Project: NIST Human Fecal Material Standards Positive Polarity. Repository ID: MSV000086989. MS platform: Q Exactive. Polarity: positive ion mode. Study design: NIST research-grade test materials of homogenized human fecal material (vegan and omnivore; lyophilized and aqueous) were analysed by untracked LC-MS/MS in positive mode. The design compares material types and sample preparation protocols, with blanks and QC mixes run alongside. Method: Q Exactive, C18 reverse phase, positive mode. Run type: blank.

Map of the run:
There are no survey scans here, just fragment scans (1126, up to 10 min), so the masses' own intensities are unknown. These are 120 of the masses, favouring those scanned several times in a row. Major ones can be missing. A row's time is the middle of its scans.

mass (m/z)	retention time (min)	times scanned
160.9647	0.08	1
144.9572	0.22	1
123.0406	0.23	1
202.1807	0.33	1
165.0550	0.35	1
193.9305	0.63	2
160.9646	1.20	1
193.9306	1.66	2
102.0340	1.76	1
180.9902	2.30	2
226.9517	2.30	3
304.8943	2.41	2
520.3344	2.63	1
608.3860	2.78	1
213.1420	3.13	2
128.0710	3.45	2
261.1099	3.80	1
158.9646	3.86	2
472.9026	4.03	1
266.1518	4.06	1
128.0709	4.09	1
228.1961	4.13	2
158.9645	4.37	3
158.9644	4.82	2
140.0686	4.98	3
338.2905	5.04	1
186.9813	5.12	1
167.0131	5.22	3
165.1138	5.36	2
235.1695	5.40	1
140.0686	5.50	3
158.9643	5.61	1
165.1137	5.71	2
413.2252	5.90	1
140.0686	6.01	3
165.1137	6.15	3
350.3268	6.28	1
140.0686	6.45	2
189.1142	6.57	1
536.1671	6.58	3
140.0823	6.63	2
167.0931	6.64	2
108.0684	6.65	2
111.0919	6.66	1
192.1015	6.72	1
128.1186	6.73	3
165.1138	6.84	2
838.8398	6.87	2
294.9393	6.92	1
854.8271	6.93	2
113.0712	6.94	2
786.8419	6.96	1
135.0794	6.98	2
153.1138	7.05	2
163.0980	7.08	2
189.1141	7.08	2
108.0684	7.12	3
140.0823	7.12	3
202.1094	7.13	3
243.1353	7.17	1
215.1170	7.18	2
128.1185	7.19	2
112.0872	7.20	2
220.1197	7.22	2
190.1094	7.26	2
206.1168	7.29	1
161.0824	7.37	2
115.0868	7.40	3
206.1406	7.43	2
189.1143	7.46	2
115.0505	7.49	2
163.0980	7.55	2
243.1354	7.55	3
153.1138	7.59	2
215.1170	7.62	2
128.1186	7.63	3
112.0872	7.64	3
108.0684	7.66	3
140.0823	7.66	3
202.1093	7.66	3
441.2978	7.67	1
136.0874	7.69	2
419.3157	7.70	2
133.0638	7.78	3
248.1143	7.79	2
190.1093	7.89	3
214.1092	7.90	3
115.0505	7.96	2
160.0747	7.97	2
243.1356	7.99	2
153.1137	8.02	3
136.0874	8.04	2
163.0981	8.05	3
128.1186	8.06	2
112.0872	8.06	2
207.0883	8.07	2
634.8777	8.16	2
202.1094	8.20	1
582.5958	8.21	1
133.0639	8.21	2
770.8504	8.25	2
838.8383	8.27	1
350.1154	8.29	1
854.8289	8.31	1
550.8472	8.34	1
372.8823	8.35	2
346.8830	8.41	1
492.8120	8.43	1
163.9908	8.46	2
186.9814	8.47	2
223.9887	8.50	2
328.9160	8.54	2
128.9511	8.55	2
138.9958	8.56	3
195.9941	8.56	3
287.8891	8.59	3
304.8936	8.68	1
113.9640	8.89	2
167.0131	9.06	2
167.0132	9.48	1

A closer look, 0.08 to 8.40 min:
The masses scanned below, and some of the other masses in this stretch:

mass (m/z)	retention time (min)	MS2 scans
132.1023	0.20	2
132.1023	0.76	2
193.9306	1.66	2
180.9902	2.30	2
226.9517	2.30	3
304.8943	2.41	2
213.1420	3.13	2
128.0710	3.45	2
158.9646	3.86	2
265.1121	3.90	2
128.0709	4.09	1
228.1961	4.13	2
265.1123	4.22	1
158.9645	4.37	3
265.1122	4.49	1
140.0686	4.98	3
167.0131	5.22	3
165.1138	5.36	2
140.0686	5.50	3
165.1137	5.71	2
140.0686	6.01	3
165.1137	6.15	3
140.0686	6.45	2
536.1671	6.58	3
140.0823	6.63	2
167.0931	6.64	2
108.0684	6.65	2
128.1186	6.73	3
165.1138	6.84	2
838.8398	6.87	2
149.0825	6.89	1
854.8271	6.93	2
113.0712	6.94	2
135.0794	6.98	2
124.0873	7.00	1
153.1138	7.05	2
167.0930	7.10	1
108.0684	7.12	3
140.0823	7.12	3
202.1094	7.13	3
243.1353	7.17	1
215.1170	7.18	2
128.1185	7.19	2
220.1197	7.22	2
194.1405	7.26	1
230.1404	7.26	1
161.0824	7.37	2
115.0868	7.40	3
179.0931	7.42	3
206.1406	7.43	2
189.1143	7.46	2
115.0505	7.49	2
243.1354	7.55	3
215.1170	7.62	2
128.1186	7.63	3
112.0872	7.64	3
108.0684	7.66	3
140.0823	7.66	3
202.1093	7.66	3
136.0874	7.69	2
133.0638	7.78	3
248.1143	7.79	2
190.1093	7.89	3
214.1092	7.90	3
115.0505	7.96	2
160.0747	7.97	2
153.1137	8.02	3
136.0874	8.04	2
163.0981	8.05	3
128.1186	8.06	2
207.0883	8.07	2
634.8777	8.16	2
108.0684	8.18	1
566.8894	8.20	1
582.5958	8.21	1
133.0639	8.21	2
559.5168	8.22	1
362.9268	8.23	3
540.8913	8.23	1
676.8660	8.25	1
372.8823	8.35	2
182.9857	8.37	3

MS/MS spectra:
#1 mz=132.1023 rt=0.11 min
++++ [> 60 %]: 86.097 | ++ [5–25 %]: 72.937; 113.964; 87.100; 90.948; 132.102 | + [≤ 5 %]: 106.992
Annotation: C6H14NO2+; most likely C6H13NO2 as [M+H]+. No structure assigned. Confidence 0.99. Likely class: Carboxylic acids and derivatives.
Annotated peaks: 86.097 C5H12N+ loss of CH2O2 | 132.102 C6H14NO2+ precursor
Ranked candidates for C6H13NO2 [M+H]+: 0.17 Leucine, CC(C)CC(N)C(=O)O | 0.12 Isoleucine, CCC(C)C(N)C(=O)O | 0.05 Norleucine, CCCCC(N)C(=O)O | 0.66 other

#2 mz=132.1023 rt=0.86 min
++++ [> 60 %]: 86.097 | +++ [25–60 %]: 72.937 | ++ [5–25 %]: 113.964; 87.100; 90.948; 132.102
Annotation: C6H14NO2+; most likely C6H13NO2 as [M+H]+. No structure assigned. Confidence 0.99. Likely class: Carboxylic acids and derivatives.
Annotated peaks: 86.097 C5H12N+ loss of CH2O2 | 132.102 C6H14NO2+ precursor
Ranked candidates for C6H13NO2 [M+H]+: 0.17 Leucine, CC(C)CC(N)C(=O)O | 0.12 Isoleucine, CCC(C)C(N)C(=O)O | 0.05 Norleucine, CCCCC(N)C(=O)O | 0.66 other

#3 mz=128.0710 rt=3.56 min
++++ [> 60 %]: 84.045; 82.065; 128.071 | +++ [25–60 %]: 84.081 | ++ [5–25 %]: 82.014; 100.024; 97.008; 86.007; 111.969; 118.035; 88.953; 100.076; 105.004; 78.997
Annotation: Composition C6H10NO2+; not identified further. Confidence 1.00. Likely class: Carboxylic acids and derivatives.
Annotated peaks: 82.065 C5H8N+ loss of CH2O2 | 84.045 C4H6NO+ loss of C2H4O | 84.081 C5H10N+ loss of CO2 | 100.076 C5H10NO+ loss of CO | 128.071 C6H10NO2+ precursor

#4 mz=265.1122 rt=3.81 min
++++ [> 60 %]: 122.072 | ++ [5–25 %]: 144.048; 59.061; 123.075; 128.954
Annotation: Composition C12H17N4OS+; not identified further. Confidence 1.00. Likely class: Diazines.
Annotated peaks: 59.061 C2H7N2+ | 122.072 C6H8N3+ | 144.048 C6H10NOS+

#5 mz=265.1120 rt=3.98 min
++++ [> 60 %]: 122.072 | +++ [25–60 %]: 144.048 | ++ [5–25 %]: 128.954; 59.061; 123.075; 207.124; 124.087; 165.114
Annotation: Composition C12H17N4OS+; not identified further. Confidence 1.00. Likely class: Diazines.
Annotated peaks: 59.061 C2H7N2+ | 122.072 C6H8N3+ | 124.087 C6H10N3+ | 144.048 C6H10NOS+ | 165.114 C8H13N4+ loss of C4H4OS | 207.124 C10H15N4O+ loss of C2H2S

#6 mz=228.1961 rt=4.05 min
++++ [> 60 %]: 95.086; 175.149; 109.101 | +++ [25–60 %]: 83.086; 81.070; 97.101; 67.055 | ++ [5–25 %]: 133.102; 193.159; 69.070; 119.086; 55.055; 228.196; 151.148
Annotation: Composition C13H26NO2+; not identified further. Confidence 1.00. Likely class: Fatty Acyls.
Annotated peaks: 55.055 C4H7+ | 67.055 C5H7+ | 69.070 C5H9+ | 81.070 C6H9+ | 83.086 C6H11+ | 95.086 C7H11+ | 97.101 C7H13+ | 109.101 C8H13+ | 119.086 C9H11+ | 133.102 C10H13+ | 151.148 C11H19+ loss of C2H7NO2 | 175.149 C13H19+ loss of 2 H2O + NH3 | 193.159 C13H21O+ loss of H2O + NH3 | 228.196 C13H26NO2+ precursor

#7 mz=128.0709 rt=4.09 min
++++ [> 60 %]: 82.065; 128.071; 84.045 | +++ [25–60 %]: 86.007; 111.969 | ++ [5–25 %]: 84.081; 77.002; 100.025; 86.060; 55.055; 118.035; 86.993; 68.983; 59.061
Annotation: Composition C6H10NO2+; not identified further. Confidence 1.00. Likely class: Carboxylic acids and derivatives.
Annotated peaks: 55.055 C4H7+ loss of C2H3NO2 | 82.065 C5H8N+ loss of CH2O2 | 84.045 C4H6NO+ loss of C2H4O | 84.081 C5H10N+ loss of CO2 | 86.060 C4H8NO+ loss of C2H2O | 128.071 C6H10NO2+ precursor

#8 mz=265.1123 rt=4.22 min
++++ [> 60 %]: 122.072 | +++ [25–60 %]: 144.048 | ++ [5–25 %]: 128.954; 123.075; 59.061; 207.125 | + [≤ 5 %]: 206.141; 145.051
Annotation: Composition C12H17N4OS+; not identified further. Confidence 1.00. Likely class: Diazines.
Annotated peaks: 59.061 C2H7N2+ | 122.072 C6H8N3+ | 144.048 C6H10NOS+ | 207.125 C10H15N4O+ loss of C2H2S

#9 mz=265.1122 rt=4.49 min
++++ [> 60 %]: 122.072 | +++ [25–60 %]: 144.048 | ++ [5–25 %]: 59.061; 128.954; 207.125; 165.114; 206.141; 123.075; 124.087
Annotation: Composition C12H17N4OS+; not identified further. Confidence 1.00. Likely class: Diazines.
Annotated peaks: 59.061 C2H7N2+ | 122.072 C6H8N3+ | 124.087 C6H10N3+ | 144.048 C6H10NOS+ | 165.114 C8H13N4+ loss of C4H4OS | 207.125 C10H15N4O+ loss of C2H2S

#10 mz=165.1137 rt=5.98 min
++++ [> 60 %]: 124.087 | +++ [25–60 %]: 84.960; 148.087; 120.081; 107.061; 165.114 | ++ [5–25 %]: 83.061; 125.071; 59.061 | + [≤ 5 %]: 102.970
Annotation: Composition C8H13N4+; not identified further. Confidence 1.00.
Annotated peaks: 59.061 C2H7N2+ | 83.061 C4H7N2+ loss of C4H6N2 | 107.061 C6H7N2+ loss of C2H6N2 | 124.087 C6H10N3+ loss of C2H3N | 148.087 C8H10N3+ loss of NH3 | 165.114 C8H13N4+ precursor

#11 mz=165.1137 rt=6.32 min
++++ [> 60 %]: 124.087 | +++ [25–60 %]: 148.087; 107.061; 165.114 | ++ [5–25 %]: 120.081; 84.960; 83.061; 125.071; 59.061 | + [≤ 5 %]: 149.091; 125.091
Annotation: Composition C8H13N4+; not identified further. Confidence 1.00.
Annotated peaks: 59.061 C2H7N2+ | 83.061 C4H7N2+ loss of C4H6N2 | 107.061 C6H7N2+ loss of C2H6N2 | 124.087 C6H10N3+ loss of C2H3N | 148.087 C8H10N3+ loss of NH3 | 165.114 C8H13N4+ precursor

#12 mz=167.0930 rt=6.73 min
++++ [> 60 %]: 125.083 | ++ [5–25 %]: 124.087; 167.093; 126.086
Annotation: Composition C7H11N4O+; not identified further. Confidence 0.98. Likely class: Organonitrogen compounds.
Annotated peaks: 124.087 C6H10N3+ loss of HNCO | 125.083 C5H9N4+ loss of C2H2O | 167.093 C7H11N4O+ precursor

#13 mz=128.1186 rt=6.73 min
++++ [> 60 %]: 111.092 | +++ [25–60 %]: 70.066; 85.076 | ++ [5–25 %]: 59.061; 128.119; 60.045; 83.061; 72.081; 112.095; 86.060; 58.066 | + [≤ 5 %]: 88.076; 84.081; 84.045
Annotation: Composition C6H14N3+; not identified further. Confidence 1.00.
Annotated peaks: 58.066 C3H8N+ loss of C3H6N2 | 59.061 C2H7N2+ loss of C4H7N | 70.066 C4H8N+ loss of C2H6N2 | 72.081 C4H10N+ loss of C2H4N2 | 83.061 C4H7N2+ loss of C2H7N | 84.081 C5H10N+ loss of CH4N2 | 85.076 C4H9N2+ loss of C2H5N | 111.092 C6H11N2+ loss of NH3 | 128.119 C6H14N3+ precursor
Ranked candidates for C6H13N3 [M+H]+: 0.10 2-(2-methyl-4,5-dihydroimidazol-1-yl)ethanamine, CC1=NCCN1CCN | 0.90 other

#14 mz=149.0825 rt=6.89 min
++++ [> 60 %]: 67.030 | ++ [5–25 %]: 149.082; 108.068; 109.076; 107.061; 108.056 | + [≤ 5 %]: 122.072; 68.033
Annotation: Composition C7H9N4+; not identified further. Confidence 1.00.
Annotated peaks: 67.030 C3H3N2+ loss of C4H6N2 | 107.061 C6H7N2+ loss of CH2N2 | 108.056 C5H6N3+ loss of C2H3N | 109.076 C6H9N2+ loss of CN2 | 122.072 C6H8N3+ loss of HCN | 149.082 C7H9N4+ precursor

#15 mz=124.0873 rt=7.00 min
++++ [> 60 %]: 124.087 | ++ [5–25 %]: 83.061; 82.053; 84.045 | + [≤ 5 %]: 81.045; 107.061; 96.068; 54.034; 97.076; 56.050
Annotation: Composition C6H10N3+; not identified further. Confidence 1.00.
Annotated peaks: 54.034 C3H4N+ loss of C3H6N2 | 56.050 C3H6N+ loss of C3H4N2 | 81.045 C4H5N2+ loss of C2H5N | 83.061 C4H7N2+ loss of C2H3N | 97.076 C5H9N2+ loss of HCN | 107.061 C6H7N2+ loss of NH3 | 124.087 C6H10N3+ precursor

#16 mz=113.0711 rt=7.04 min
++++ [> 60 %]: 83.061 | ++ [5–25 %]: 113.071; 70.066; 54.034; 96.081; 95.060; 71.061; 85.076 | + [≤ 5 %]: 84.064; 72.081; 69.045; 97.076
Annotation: C5H9N2O+; most likely C5H8N2O as [M+H]+. No structure assigned. Confidence 0.77.
Annotated peaks: 54.034 C3H4N+ loss of C2H5NO | 69.045 C3H5N2+ loss of C2H4O | 70.066 C4H8N+ loss of HNCO | 71.061 C3H7N2+ loss of C2H2O | 83.061 C4H7N2+ loss of CH2O | 85.076 C4H9N2+ loss of CO | 95.060 C5H7N2+ loss of H2O | 113.071 C5H9N2O+ precursor

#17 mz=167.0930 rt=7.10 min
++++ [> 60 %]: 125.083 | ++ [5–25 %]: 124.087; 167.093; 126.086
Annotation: Composition C7H11N4O+; not identified further. Confidence 0.98. Likely class: Organonitrogen compounds.
Annotated peaks: 124.087 C6H10N3+ loss of HNCO | 125.083 C5H9N4+ loss of C2H2O | 167.093 C7H11N4O+ precursor

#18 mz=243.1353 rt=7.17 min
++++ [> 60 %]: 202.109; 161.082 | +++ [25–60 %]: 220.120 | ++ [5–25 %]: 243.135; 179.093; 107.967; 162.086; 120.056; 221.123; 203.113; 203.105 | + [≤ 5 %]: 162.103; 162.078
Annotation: Composition C12H15N6+; not identified further. This ion alone may not settle the call. Confidence 0.97.
Annotated peaks: 120.056 C6H6N3+ | 161.082 C8H9N4+ loss of C4H6N2 | 162.078 C7H8N5+ loss of C5H7N | 162.103 C9H12N3+ loss of C3H3N3 | 202.109 C10H12N5+ loss of C2H3N | 203.105 C9H11N6+ loss of C3H4 | 243.135 C12H15N6+ precursor

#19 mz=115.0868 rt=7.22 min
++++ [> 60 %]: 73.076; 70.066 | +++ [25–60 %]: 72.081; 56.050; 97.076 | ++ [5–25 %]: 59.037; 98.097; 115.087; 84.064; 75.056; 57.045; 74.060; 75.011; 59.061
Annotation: C5H11N2O+; most likely C5H10N2O as [M+H]+. No structure assigned. Confidence 0.90.
Annotated peaks: 56.050 C3H6N+ loss of C2H5NO | 57.045 C2H5N2+ loss of C3H6O | 59.061 C2H7N2+ loss of C3H4O | 70.066 C4H8N+ loss of CH3NO | 72.081 C4H10N+ loss of HNCO | 73.076 C3H9N2+ loss of C2H2O | 74.060 C3H8NO+ loss of C2H3N | 75.056 C2H7N2O+ loss of C3H4 | 97.076 C5H9N2+ loss of H2O | 115.087 C5H11N2O+ precursor

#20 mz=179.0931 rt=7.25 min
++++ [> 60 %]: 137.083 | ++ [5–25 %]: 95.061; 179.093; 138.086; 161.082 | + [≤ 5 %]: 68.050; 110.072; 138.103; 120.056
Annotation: Composition C8H11N4O+; not identified further. Confidence 0.96.
Annotated peaks: 68.050 C4H6N+ | 95.061 C5H7N2+ loss of C3H4N2O | 110.072 C5H8N3+ loss of C3H3NO | 120.056 C6H6N3+ loss of C2H5NO | 137.083 C6H9N4+ loss of C2H2O | 161.082 C8H9N4+ loss of H2O | 179.093 C8H11N4O+ precursor

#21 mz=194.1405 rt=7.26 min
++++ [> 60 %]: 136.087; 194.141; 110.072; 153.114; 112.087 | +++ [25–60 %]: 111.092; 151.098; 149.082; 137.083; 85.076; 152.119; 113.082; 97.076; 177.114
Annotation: Tentative composition C9H16N5+. Confidence 0.81.
Annotated peaks: 85.076 C4H9N2+ | 97.076 C5H9N2+ loss of C4H7N3 | 110.072 C5H8N3+ loss of C4H8N2 | 111.092 C6H11N2+ loss of C3H5N3 | 112.087 C5H10N3+ loss of C4H6N2 | 113.082 C4H9N4+ loss of C5H7N | 136.087 C7H10N3+ loss of C2H6N2 | 137.083 C6H9N4+ loss of C3H7N | 149.082 C7H9N4+ loss of C2H7N | 151.098 C7H11N4+ loss of C2H5N | 152.119 C8H14N3+ loss of CH2N2 | 153.114 C7H13N4+ loss of C2H3N | 194.141 C9H16N5+ precursor

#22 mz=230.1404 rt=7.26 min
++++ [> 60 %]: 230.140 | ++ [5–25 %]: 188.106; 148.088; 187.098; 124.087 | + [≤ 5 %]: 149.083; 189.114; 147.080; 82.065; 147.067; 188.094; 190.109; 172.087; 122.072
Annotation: Tentative composition C12H16N5+. Confidence 0.83.
Annotated peaks: 82.065 C5H8N+ | 122.072 C6H8N3+ | 124.087 C6H10N3+ | 147.067 C7H7N4+ loss of C5H9N | 147.080 C8H9N3+• | 148.088 C8H10N3+ loss of C4H6N2 | 149.083 C7H9N4+ loss of C5H7N | 172.087 C10H10N3+ loss of C2H6N2 | 187.098 C10H11N4+ loss of C2H5N | 188.094 C9H10N5+ loss of C3H6 | 188.106 C10H12N4+• | 189.114 C10H13N4+ loss of C2H3N | 190.109 C9H12N5+ loss of C3H4 | 230.140 C12H16N5+ precursor

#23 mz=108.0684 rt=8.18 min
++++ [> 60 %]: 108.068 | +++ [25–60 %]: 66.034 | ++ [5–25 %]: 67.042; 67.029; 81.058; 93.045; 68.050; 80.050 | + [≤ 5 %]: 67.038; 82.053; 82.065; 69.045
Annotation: Mass differences fit HCN to 81.058. Fragments with one fitting formula: 93.045 C5H5N2+, 80.050 C5H6N+, 68.050 C4H6N+, 67.029 C3H3N2+, 66.034 C4H4N+. No formula scored well. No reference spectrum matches.

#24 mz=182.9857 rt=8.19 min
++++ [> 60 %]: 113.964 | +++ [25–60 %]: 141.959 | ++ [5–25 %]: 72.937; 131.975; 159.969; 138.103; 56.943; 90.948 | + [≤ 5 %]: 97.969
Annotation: Reads as inorganic or metal-containing ion. Confidence 0.80.

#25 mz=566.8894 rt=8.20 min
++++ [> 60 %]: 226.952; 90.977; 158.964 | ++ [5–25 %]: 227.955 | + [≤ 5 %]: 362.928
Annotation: Reads as salt cluster ion. Confidence 0.80.

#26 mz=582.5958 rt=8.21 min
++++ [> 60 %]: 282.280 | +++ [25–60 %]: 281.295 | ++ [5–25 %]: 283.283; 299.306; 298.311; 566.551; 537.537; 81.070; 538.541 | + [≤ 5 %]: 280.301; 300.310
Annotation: [M+NH4]+ of C36H72N2O2; a weak lead is N-[2-(hexadecanoylamino)ethyl]octadecanamide, CCCCCCCCCCCCCCCCCC(=O)NCCNC(=O)CCCCCCCCCCCCCCC or something close to it. Confidence 0.69.
Annotated peaks: 81.070 C6H9+ | 280.301 C19H38N+ | 281.295 C18H37N2+ | 282.280 C18H36NO+ | 298.311 C19H40NO+ | 299.306 C18H39N2O+ | 537.537 C34H69N2O2+ loss of C2H7N

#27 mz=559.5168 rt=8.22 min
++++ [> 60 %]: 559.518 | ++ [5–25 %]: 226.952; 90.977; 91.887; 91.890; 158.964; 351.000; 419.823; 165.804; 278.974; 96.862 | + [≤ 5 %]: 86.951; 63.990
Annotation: Reads as inorganic or metal-containing ion. Confidence 0.65.

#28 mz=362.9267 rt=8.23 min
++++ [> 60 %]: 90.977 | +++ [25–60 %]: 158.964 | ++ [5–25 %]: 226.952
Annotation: Reads as salt cluster ion. Confidence 0.94.

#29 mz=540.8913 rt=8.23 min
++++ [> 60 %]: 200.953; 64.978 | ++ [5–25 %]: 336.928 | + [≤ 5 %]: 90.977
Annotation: Reads as inorganic or metal-containing ion. Confidence 0.80.

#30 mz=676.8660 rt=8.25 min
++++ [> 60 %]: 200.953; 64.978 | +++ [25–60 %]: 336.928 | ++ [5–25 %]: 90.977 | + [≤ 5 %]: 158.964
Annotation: Reads as inorganic or metal-containing ion. Confidence 0.80.

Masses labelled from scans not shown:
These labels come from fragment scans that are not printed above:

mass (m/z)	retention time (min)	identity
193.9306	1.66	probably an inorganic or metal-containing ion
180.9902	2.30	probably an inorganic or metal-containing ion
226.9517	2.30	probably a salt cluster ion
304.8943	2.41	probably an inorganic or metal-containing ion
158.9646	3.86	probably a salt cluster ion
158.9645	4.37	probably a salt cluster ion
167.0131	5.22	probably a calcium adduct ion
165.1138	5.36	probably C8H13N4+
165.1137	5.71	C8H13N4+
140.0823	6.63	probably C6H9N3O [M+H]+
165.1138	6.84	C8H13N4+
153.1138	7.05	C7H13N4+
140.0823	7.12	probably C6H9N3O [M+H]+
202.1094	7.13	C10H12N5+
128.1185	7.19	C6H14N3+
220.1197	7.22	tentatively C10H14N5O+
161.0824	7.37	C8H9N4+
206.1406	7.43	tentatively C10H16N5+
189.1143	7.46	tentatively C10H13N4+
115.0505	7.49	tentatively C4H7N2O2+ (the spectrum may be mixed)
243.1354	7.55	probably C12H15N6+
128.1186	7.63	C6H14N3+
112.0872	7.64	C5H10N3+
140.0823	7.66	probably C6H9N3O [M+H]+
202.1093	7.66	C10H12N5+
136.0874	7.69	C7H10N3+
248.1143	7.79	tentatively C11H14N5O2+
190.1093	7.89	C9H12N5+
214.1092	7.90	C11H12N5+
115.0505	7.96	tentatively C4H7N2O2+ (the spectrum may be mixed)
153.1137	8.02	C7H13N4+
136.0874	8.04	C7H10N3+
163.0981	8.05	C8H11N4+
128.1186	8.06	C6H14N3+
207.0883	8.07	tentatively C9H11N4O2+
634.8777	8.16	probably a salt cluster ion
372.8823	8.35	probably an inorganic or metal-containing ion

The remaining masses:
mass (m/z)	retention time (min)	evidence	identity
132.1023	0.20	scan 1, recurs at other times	probably C6H13NO2 [M+H]+ (perhaps background, or a peak's tail)
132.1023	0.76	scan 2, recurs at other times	probably C6H13NO2 [M+H]+ (perhaps background, or a peak's tail)
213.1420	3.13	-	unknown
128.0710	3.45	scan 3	C6H10NO2+
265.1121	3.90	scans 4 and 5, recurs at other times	C12H17N4OS+ (perhaps background, or a peak's tail)
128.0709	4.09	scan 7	C6H10NO2+
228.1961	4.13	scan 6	C13H26NO2+
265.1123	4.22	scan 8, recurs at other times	C12H17N4OS+ (perhaps background, or a peak's tail)
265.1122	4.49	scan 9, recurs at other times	C12H17N4OS+ (perhaps background, or a peak's tail)
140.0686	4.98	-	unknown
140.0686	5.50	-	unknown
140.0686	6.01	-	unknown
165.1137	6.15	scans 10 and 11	C8H13N4+
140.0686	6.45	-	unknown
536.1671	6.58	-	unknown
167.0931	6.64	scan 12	C7H11N4O+
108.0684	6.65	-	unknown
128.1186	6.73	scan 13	C6H14N3+
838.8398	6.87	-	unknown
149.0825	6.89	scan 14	C7H9N4+
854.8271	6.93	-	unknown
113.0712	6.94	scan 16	probably C5H8N2O [M+H]+
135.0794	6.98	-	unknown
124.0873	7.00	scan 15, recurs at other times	C6H10N3+ (perhaps background, or a peak's tail)
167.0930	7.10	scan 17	C7H11N4O+
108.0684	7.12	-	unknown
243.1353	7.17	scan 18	probably C12H15N6+
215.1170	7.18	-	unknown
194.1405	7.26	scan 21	tentatively C9H16N5+
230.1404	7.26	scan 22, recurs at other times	tentatively C12H16N5+ (perhaps background, or a peak's tail)
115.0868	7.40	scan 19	probably C5H10N2O [M+H]+
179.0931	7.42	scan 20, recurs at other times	C8H11N4O+ (perhaps background, or a peak's tail)
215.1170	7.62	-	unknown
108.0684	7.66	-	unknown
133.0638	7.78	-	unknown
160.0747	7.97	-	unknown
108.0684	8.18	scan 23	unknown
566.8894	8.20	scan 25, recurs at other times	probably a salt cluster ion (perhaps background, or a peak's tail)
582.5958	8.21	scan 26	tentatively N-[2-(hexadecanoylamino)ethyl]octadecanamide or an isomer, C36H72N2O2 [M+NH4]+, usually a lab contaminant
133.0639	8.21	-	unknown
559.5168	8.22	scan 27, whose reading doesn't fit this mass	unknown
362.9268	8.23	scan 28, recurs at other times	probably a salt cluster ion (perhaps background, or a peak's tail)
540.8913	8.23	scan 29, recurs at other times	probably an inorganic or metal-containing ion (perhaps background, or a peak's tail)
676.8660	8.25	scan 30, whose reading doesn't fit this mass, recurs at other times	unknown (perhaps background, or a peak's tail)
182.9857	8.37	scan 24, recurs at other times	probably an inorganic or metal-containing ion (perhaps background, or a peak's tail)